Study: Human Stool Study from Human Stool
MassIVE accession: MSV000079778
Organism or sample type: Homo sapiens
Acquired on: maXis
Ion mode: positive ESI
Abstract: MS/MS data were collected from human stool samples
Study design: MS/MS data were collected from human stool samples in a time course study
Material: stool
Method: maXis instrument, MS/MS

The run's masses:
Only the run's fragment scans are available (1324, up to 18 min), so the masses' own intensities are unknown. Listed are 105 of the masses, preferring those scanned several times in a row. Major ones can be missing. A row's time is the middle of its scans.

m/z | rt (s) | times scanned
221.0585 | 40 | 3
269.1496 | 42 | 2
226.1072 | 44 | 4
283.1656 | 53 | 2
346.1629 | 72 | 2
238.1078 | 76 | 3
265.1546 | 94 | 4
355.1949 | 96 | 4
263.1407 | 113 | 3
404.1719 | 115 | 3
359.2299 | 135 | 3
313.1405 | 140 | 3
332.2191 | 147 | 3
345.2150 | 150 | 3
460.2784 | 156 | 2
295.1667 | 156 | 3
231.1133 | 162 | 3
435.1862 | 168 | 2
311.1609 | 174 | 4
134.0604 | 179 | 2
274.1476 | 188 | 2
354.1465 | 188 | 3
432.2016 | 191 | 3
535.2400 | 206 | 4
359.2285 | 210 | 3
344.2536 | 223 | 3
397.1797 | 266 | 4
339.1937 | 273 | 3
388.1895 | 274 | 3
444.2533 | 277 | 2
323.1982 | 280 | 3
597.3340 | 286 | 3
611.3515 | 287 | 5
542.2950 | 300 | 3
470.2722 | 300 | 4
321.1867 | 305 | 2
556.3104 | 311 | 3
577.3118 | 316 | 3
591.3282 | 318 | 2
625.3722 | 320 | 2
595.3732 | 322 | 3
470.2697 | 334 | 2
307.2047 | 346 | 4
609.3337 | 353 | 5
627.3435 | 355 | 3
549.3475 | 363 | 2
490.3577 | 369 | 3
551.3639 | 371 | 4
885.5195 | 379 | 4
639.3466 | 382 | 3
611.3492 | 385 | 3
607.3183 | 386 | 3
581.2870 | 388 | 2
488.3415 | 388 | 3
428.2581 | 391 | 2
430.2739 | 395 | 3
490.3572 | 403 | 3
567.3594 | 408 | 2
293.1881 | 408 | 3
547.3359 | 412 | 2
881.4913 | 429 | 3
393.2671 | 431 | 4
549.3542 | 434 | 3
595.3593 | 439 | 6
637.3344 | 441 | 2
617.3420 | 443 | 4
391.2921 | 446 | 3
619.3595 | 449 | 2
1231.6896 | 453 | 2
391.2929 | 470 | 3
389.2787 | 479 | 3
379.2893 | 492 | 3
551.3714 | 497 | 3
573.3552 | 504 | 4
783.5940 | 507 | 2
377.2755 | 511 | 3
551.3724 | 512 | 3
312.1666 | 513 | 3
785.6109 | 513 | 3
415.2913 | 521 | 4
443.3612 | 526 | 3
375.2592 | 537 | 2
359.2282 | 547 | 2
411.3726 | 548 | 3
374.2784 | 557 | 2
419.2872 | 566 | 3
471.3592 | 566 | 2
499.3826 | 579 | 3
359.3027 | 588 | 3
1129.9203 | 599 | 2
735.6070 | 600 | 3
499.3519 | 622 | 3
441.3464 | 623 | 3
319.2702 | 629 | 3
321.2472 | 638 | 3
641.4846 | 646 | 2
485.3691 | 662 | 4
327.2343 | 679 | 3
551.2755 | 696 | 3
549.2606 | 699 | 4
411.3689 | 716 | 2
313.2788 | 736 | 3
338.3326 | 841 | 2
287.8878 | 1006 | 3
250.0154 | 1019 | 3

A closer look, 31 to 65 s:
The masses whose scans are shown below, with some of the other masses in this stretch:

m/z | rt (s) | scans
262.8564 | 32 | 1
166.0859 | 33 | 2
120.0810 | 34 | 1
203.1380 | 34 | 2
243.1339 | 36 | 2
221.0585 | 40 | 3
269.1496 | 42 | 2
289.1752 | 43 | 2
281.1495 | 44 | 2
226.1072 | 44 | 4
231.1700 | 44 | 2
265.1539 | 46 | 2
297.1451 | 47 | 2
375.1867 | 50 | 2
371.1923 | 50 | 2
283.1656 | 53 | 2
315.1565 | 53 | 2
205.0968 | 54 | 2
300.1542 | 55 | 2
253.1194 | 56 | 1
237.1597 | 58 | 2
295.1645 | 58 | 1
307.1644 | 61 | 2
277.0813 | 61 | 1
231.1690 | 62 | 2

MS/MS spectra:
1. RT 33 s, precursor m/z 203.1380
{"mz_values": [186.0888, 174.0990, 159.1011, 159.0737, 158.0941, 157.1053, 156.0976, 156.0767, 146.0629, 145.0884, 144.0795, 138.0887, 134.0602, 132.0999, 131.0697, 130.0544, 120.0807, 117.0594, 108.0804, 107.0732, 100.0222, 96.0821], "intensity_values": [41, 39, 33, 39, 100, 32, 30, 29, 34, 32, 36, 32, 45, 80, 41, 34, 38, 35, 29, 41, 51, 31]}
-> Fragments with one fitting formula: 96.0821 C6H10N+. No confident formula. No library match.

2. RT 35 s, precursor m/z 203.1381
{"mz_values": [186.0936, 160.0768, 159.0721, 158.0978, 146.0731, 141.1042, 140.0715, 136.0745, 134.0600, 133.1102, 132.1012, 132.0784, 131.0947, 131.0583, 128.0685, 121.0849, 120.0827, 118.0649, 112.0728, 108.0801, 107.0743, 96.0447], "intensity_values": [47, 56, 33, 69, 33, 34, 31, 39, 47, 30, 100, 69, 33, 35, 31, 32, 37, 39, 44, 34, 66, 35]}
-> Fragments with one fitting formula: 121.0849 C5H13O3+. No confident formula. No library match.

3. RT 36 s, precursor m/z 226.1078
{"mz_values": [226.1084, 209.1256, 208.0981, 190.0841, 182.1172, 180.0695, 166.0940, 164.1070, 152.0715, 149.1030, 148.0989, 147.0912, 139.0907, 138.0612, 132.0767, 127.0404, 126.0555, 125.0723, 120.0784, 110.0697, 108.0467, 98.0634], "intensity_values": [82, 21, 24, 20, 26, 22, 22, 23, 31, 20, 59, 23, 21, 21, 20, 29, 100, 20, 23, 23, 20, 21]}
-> Tentative composition C11H16NO4+.

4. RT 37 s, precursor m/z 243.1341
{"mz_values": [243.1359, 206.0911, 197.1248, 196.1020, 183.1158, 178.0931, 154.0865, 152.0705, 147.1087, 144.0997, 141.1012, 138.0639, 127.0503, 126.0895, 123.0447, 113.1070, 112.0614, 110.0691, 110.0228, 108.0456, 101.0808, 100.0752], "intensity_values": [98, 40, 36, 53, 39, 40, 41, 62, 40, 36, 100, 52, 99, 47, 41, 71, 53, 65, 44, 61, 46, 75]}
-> Tentative composition C11H19N2O4+. This scan alone may not settle the call.
Peak formulas, by exact mass:
- 243.1359 C11H19N2O4+ precursor
- 154.0865 C8H12NO2+
- 152.0705 C8H10NO2+
- 141.1012 C7H13N2O+
- 127.0503 C5H7N2O2+
- 126.0895 C7H12NO+
- 123.0447 C7H7O2+
- 113.1070 C6H13N2+
- 110.0228 C5H4NO2+
- 108.0456 C6H6NO+
- 100.0752 C5H10NO+

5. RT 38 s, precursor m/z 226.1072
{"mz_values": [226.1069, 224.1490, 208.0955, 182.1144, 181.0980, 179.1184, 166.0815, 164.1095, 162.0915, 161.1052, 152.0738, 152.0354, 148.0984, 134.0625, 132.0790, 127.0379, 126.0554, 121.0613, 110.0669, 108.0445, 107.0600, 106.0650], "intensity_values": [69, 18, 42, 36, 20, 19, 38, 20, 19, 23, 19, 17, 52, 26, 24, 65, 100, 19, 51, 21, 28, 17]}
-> Tentative composition C11H16NO4+.

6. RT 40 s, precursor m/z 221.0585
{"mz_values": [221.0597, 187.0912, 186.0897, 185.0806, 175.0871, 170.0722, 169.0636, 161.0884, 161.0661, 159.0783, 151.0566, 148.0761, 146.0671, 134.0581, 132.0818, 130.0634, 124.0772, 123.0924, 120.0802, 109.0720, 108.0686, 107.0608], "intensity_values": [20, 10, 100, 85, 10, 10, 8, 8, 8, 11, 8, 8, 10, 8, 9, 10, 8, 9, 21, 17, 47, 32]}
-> Tentative composition C10H10ClN4+.
Candidates for C10H9ClN4 [M+H]+, with the chance of each:
- Cc1cc2cc3n(c2nn1)N=C(Cl)CC3 0.19
- none of these 0.81
Peak formulas, by exact mass:
- 221.0597 C10H10ClN4+ precursor
- 185.0806 C10H9N4+
- 170.0722 C10H8N3+
- 132.0818 C9H10N+
- 130.0634 C9H8N+
- 120.0802 C8H10N+
- 107.0608 C6H7N2+

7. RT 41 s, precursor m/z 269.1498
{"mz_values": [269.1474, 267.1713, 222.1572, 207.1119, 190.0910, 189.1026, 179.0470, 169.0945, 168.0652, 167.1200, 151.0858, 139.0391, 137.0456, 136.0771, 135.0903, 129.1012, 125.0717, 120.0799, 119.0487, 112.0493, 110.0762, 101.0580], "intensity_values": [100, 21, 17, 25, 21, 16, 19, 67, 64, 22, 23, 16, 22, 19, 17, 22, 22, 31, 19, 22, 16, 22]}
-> No confident formula. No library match.

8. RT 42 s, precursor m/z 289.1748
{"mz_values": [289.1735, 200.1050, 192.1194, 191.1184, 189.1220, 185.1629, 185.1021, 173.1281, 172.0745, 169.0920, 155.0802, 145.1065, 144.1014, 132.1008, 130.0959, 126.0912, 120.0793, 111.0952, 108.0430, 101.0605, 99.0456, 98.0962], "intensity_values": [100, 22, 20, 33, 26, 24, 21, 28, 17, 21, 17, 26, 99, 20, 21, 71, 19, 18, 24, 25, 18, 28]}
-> Ranked ion formulas (unconfirmed): C13H25N2O5+ 0.57. If right, neutral C13H24N2O5, [M+H]+. Under C13H25N2O5+: assigned ions: 191.1184 C11H15N2O+, 189.1220 C8H17N2O3+, 185.1629 C10H21N2O+, 173.1281 C8H17N2O2+, 172.0745 C11H10NO+, 155.0802 C7H11N2O2+, 144.1014 C7H14NO2+, 132.1008 C6H14NO2+, 126.0912 C7H12NO+, 120.0793 C8H10N+, 108.0430 C6H6NO+, 101.0605 C5H9O2+, 99.0456 C5H7O2+, 98.0962 C6H12N+. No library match.

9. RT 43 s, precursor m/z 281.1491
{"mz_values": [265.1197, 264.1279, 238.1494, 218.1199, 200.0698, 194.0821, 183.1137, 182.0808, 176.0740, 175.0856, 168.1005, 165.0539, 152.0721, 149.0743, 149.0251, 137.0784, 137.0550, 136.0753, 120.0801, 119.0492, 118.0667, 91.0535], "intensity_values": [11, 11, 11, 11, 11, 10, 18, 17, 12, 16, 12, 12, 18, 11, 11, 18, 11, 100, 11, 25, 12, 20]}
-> Ion C14H21N2O4+, likely [M+H]+ of C14H20N2O4; structure open. Class: Carboxylic acids and derivatives.
Candidates for C14H20N2O4 [M+H]+, with the chance of each:
- 2-(5-aminopentanoylamino)-3-(4-hydroxyphenyl)propanoic acid, NCCCCC(=O)NC(Cc1ccc(O)cc1)C(=O)O 0.07
- Val-Tyr, CC(C)C(N)C(=O)NC(Cc1ccc(O)cc1)C(=O)O 0.06
- none of these 0.87
Peak formulas, by exact mass:
- 265.1197 C13H17N2O4+
- 218.1199 C13H16NO2+
- 200.0698 C12H10NO2+
- 194.0821 C10H12NO3+
- 183.1137 C9H15N2O2+
- 182.0808 C9H12NO3+
- 175.0856 C10H11N2O+
- 168.1005 C9H14NO2+
- 165.0539 C9H9O3+
- 152.0721 C8H10NO2+
- 149.0251 C8H5O3+
- 137.0550 C3H9N2O4+
- 136.0753 C8H10NO+
- 120.0801 C8H10N+
- 119.0492 C8H7O+
- 118.0667 C8H8N+
- 91.0535 C7H7+

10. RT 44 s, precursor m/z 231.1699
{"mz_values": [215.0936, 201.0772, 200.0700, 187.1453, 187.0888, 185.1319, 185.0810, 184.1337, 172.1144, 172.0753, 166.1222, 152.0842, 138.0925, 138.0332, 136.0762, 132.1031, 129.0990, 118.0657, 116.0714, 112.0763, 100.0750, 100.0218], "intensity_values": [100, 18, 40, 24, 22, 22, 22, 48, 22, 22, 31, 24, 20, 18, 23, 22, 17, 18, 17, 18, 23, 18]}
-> Tentative composition C11H23N2O3+. This scan alone may not settle the call.

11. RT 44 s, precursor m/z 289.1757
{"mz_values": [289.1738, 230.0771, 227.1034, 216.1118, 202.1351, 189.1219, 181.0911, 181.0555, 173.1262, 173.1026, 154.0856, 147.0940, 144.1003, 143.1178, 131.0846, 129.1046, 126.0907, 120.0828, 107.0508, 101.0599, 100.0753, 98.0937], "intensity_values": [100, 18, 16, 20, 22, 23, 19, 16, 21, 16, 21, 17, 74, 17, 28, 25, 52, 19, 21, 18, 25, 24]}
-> Losses from the precursor: C6H10O4 to 143.1178. Ranked ion formulas (unconfirmed): C13H25N2O5+ 0.11. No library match.

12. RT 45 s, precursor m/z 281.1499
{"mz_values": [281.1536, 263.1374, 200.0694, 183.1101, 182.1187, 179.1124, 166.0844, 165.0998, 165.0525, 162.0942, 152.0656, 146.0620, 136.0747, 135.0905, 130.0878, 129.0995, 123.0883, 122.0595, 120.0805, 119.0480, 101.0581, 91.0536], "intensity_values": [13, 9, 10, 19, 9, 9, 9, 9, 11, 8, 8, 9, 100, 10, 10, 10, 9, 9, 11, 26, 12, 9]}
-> Ion C14H21N2O4+, likely [M+H]+ of C14H20N2O4; structure open. Class: Carboxylic acids and derivatives.
Peak formulas, by exact mass:
- 263.1374 C14H19N2O3+
- 200.0694 C12H10NO2+
- 182.1187 C10H16NO2+
- 166.0844 C9H12NO2+
- 146.0620 C9H8NO+
- 136.0747 C8H10NO+
- 135.0905 C8H11N2+
- 130.0878 C6H12NO2+
- 122.0595 C7H8NO+
- 120.0805 C8H10N+
- 119.0480 C8H7O+
- 101.0581 C5H9O2+
- 91.0536 C7H7+

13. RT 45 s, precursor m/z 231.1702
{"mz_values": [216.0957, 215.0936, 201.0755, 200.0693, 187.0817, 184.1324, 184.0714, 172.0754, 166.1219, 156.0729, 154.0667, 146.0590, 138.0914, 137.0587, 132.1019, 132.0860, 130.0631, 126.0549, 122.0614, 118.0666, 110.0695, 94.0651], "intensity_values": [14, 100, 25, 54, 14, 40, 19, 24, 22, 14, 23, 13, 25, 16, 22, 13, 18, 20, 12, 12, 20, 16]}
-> Tentative composition C11H23N2O3+. This scan alone may not settle the call. Some main peaks are unassigned, so the spectrum may be mixed.

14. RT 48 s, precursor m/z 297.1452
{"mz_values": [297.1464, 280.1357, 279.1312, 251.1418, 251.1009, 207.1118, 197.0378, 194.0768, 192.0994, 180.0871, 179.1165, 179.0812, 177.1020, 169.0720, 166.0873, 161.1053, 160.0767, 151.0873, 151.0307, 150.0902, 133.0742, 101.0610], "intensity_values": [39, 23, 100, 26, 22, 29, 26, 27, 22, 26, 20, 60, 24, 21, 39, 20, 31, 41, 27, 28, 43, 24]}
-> Losses from the precursor: CH2O2 to 251.1418, C6H10O4 to 151.0873. Ranked ion formulas (unconfirmed): C14H21N2O5+ 0.64. If right, neutral C14H20N2O5, [M+H]+. Under C14H21N2O5+: assigned ions: 279.1312 C14H19N2O4+, 251.1418 C13H19N2O3+, 251.1009 C12H15N2O4+, 207.1118 C11H15N2O2+, 179.1165 C10H15N2O+, 179.0812 C9H11N2O2+, 177.1020 C10H13N2O+, 166.0873 C9H12NO2+, 160.0767 C10H10NO+, 151.0873 C8H11N2O+, 150.0902 C9H12NO+, 101.0610 C5H9O2+. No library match.

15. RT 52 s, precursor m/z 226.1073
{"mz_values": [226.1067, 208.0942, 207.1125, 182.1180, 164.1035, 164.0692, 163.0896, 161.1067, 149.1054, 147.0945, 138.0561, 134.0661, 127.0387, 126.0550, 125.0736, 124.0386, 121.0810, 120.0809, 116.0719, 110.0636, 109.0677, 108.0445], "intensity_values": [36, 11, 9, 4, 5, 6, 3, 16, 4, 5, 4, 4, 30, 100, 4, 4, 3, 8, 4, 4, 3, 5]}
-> Ion C11H16NO4+, likely [M+H]+ of C11H15NO4; structure open.
Peak formulas, by exact mass:
- 226.1067 C11H16NO4+ precursor
- 182.1180 C10H16NO2+
- 164.0692 C9H10NO2+
- 127.0387 C6H7O3+
- 126.0550 C6H8NO2+
- 120.0809 C8H10N+
- 116.0719 C5H10NO2+
- 108.0445 C6H6NO+

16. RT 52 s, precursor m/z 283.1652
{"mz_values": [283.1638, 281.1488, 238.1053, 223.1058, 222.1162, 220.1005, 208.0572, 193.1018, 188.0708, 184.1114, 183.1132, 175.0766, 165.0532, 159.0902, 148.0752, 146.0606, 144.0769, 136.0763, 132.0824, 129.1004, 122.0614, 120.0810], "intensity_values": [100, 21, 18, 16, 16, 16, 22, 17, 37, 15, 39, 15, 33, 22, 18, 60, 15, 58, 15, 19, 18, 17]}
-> Losses from the precursor: C2H7N to 238.1053. Ranked ion formulas (unconfirmed): C14H23N2O4+ 0.35. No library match.

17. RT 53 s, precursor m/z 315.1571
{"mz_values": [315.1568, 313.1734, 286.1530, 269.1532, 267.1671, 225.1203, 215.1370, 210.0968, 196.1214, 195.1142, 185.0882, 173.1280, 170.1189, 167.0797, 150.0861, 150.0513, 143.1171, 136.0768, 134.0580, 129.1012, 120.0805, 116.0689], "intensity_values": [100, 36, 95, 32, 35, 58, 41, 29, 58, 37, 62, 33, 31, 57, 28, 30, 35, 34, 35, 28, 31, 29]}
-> Losses from the precursor: CH2O2 to 269.1532. Fragments with one fitting formula: 116.0689 C5H10NO2+. No confident formula. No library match.

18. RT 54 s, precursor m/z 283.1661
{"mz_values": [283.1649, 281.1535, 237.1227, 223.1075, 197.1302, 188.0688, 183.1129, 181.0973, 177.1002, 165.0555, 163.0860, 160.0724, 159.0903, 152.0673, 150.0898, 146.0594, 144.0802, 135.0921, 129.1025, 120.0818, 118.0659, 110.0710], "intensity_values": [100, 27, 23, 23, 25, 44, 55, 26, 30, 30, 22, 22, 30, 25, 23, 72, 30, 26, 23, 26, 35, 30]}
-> Losses from the precursor: C2H6O to 237.1227. Ranked ion formulas (unconfirmed): C14H23N2O4+ 0.17. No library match.

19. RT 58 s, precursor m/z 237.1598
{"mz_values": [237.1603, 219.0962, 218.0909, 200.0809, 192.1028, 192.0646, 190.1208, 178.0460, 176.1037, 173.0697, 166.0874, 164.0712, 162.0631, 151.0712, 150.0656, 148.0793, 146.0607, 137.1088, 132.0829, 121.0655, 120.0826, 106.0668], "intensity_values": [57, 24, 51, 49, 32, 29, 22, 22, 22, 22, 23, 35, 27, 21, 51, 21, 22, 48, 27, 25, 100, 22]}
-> Losses from the precursor: C2H7N to 192.1028. Fragments with one fitting formula: 137.1088 C8H13N2+. No confident formula. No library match.

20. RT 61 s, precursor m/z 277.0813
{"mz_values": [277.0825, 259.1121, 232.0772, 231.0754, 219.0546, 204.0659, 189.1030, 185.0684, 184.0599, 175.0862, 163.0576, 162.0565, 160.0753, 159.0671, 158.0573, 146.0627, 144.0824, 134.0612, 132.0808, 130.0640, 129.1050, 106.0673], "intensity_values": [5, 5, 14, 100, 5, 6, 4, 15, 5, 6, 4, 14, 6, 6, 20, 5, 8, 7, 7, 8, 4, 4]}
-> Tentative composition C13H13N2O5+.
Peak formulas, by exact mass:
- 277.0825 C13H13N2O5+ precursor
- 231.0754 C12H11N2O3+
- 204.0659 C11H10NO3+
- 189.1030 C11H13N2O+
- 184.0599 C8H10NO4+
- 175.0862 C10H11N2O+
- 162.0565 C9H8NO2+
- 160.0753 C10H10NO+
- 144.0824 C10H10N+
- 134.0612 C8H8NO+
- 132.0808 C9H10N+
- 130.0640 C9H8N+

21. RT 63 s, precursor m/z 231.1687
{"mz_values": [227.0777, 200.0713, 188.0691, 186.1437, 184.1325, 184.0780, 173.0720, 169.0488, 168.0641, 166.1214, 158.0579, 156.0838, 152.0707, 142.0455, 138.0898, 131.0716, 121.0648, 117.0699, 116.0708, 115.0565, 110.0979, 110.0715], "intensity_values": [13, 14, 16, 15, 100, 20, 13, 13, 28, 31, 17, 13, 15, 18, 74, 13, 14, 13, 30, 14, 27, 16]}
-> Tentative composition C11H23N2O3+. This scan alone may not settle the call.
Peak formulas, by exact mass:
- 184.1325 C10H18NO2+
- 166.1214 C10H16NO+
- 138.0898 C8H12NO+
- 131.0716 C6H11O3+
- 121.0648 C8H9O+
- 117.0699 C9H9+
- 116.0708 C5H10NO2+
- 110.0979 C7H12N+

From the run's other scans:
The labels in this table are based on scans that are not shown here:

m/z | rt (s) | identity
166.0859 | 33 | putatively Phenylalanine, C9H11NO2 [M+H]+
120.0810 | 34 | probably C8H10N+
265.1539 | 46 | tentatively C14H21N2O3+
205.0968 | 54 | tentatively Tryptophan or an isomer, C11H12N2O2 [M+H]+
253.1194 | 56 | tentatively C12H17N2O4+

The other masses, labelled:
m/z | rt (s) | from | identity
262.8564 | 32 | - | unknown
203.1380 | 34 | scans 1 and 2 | unknown
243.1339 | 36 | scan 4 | tentatively C11H19N2O4+
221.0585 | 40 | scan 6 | tentatively C10H10ClN4+
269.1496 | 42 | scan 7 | unknown
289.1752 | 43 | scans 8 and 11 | unknown
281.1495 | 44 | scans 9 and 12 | probably C14H20N2O4 [M+H]+
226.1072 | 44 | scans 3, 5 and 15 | probably C11H15NO4 [M+H]+
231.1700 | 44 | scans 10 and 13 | tentatively C11H23N2O3+
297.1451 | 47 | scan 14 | unknown
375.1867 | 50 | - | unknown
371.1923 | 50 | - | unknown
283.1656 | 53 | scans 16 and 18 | unknown
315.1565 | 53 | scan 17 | unknown
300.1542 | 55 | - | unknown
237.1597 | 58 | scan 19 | unknown
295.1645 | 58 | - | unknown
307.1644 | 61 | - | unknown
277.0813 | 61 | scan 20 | tentatively C13H13N2O5+
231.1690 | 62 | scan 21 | tentatively C11H23N2O3+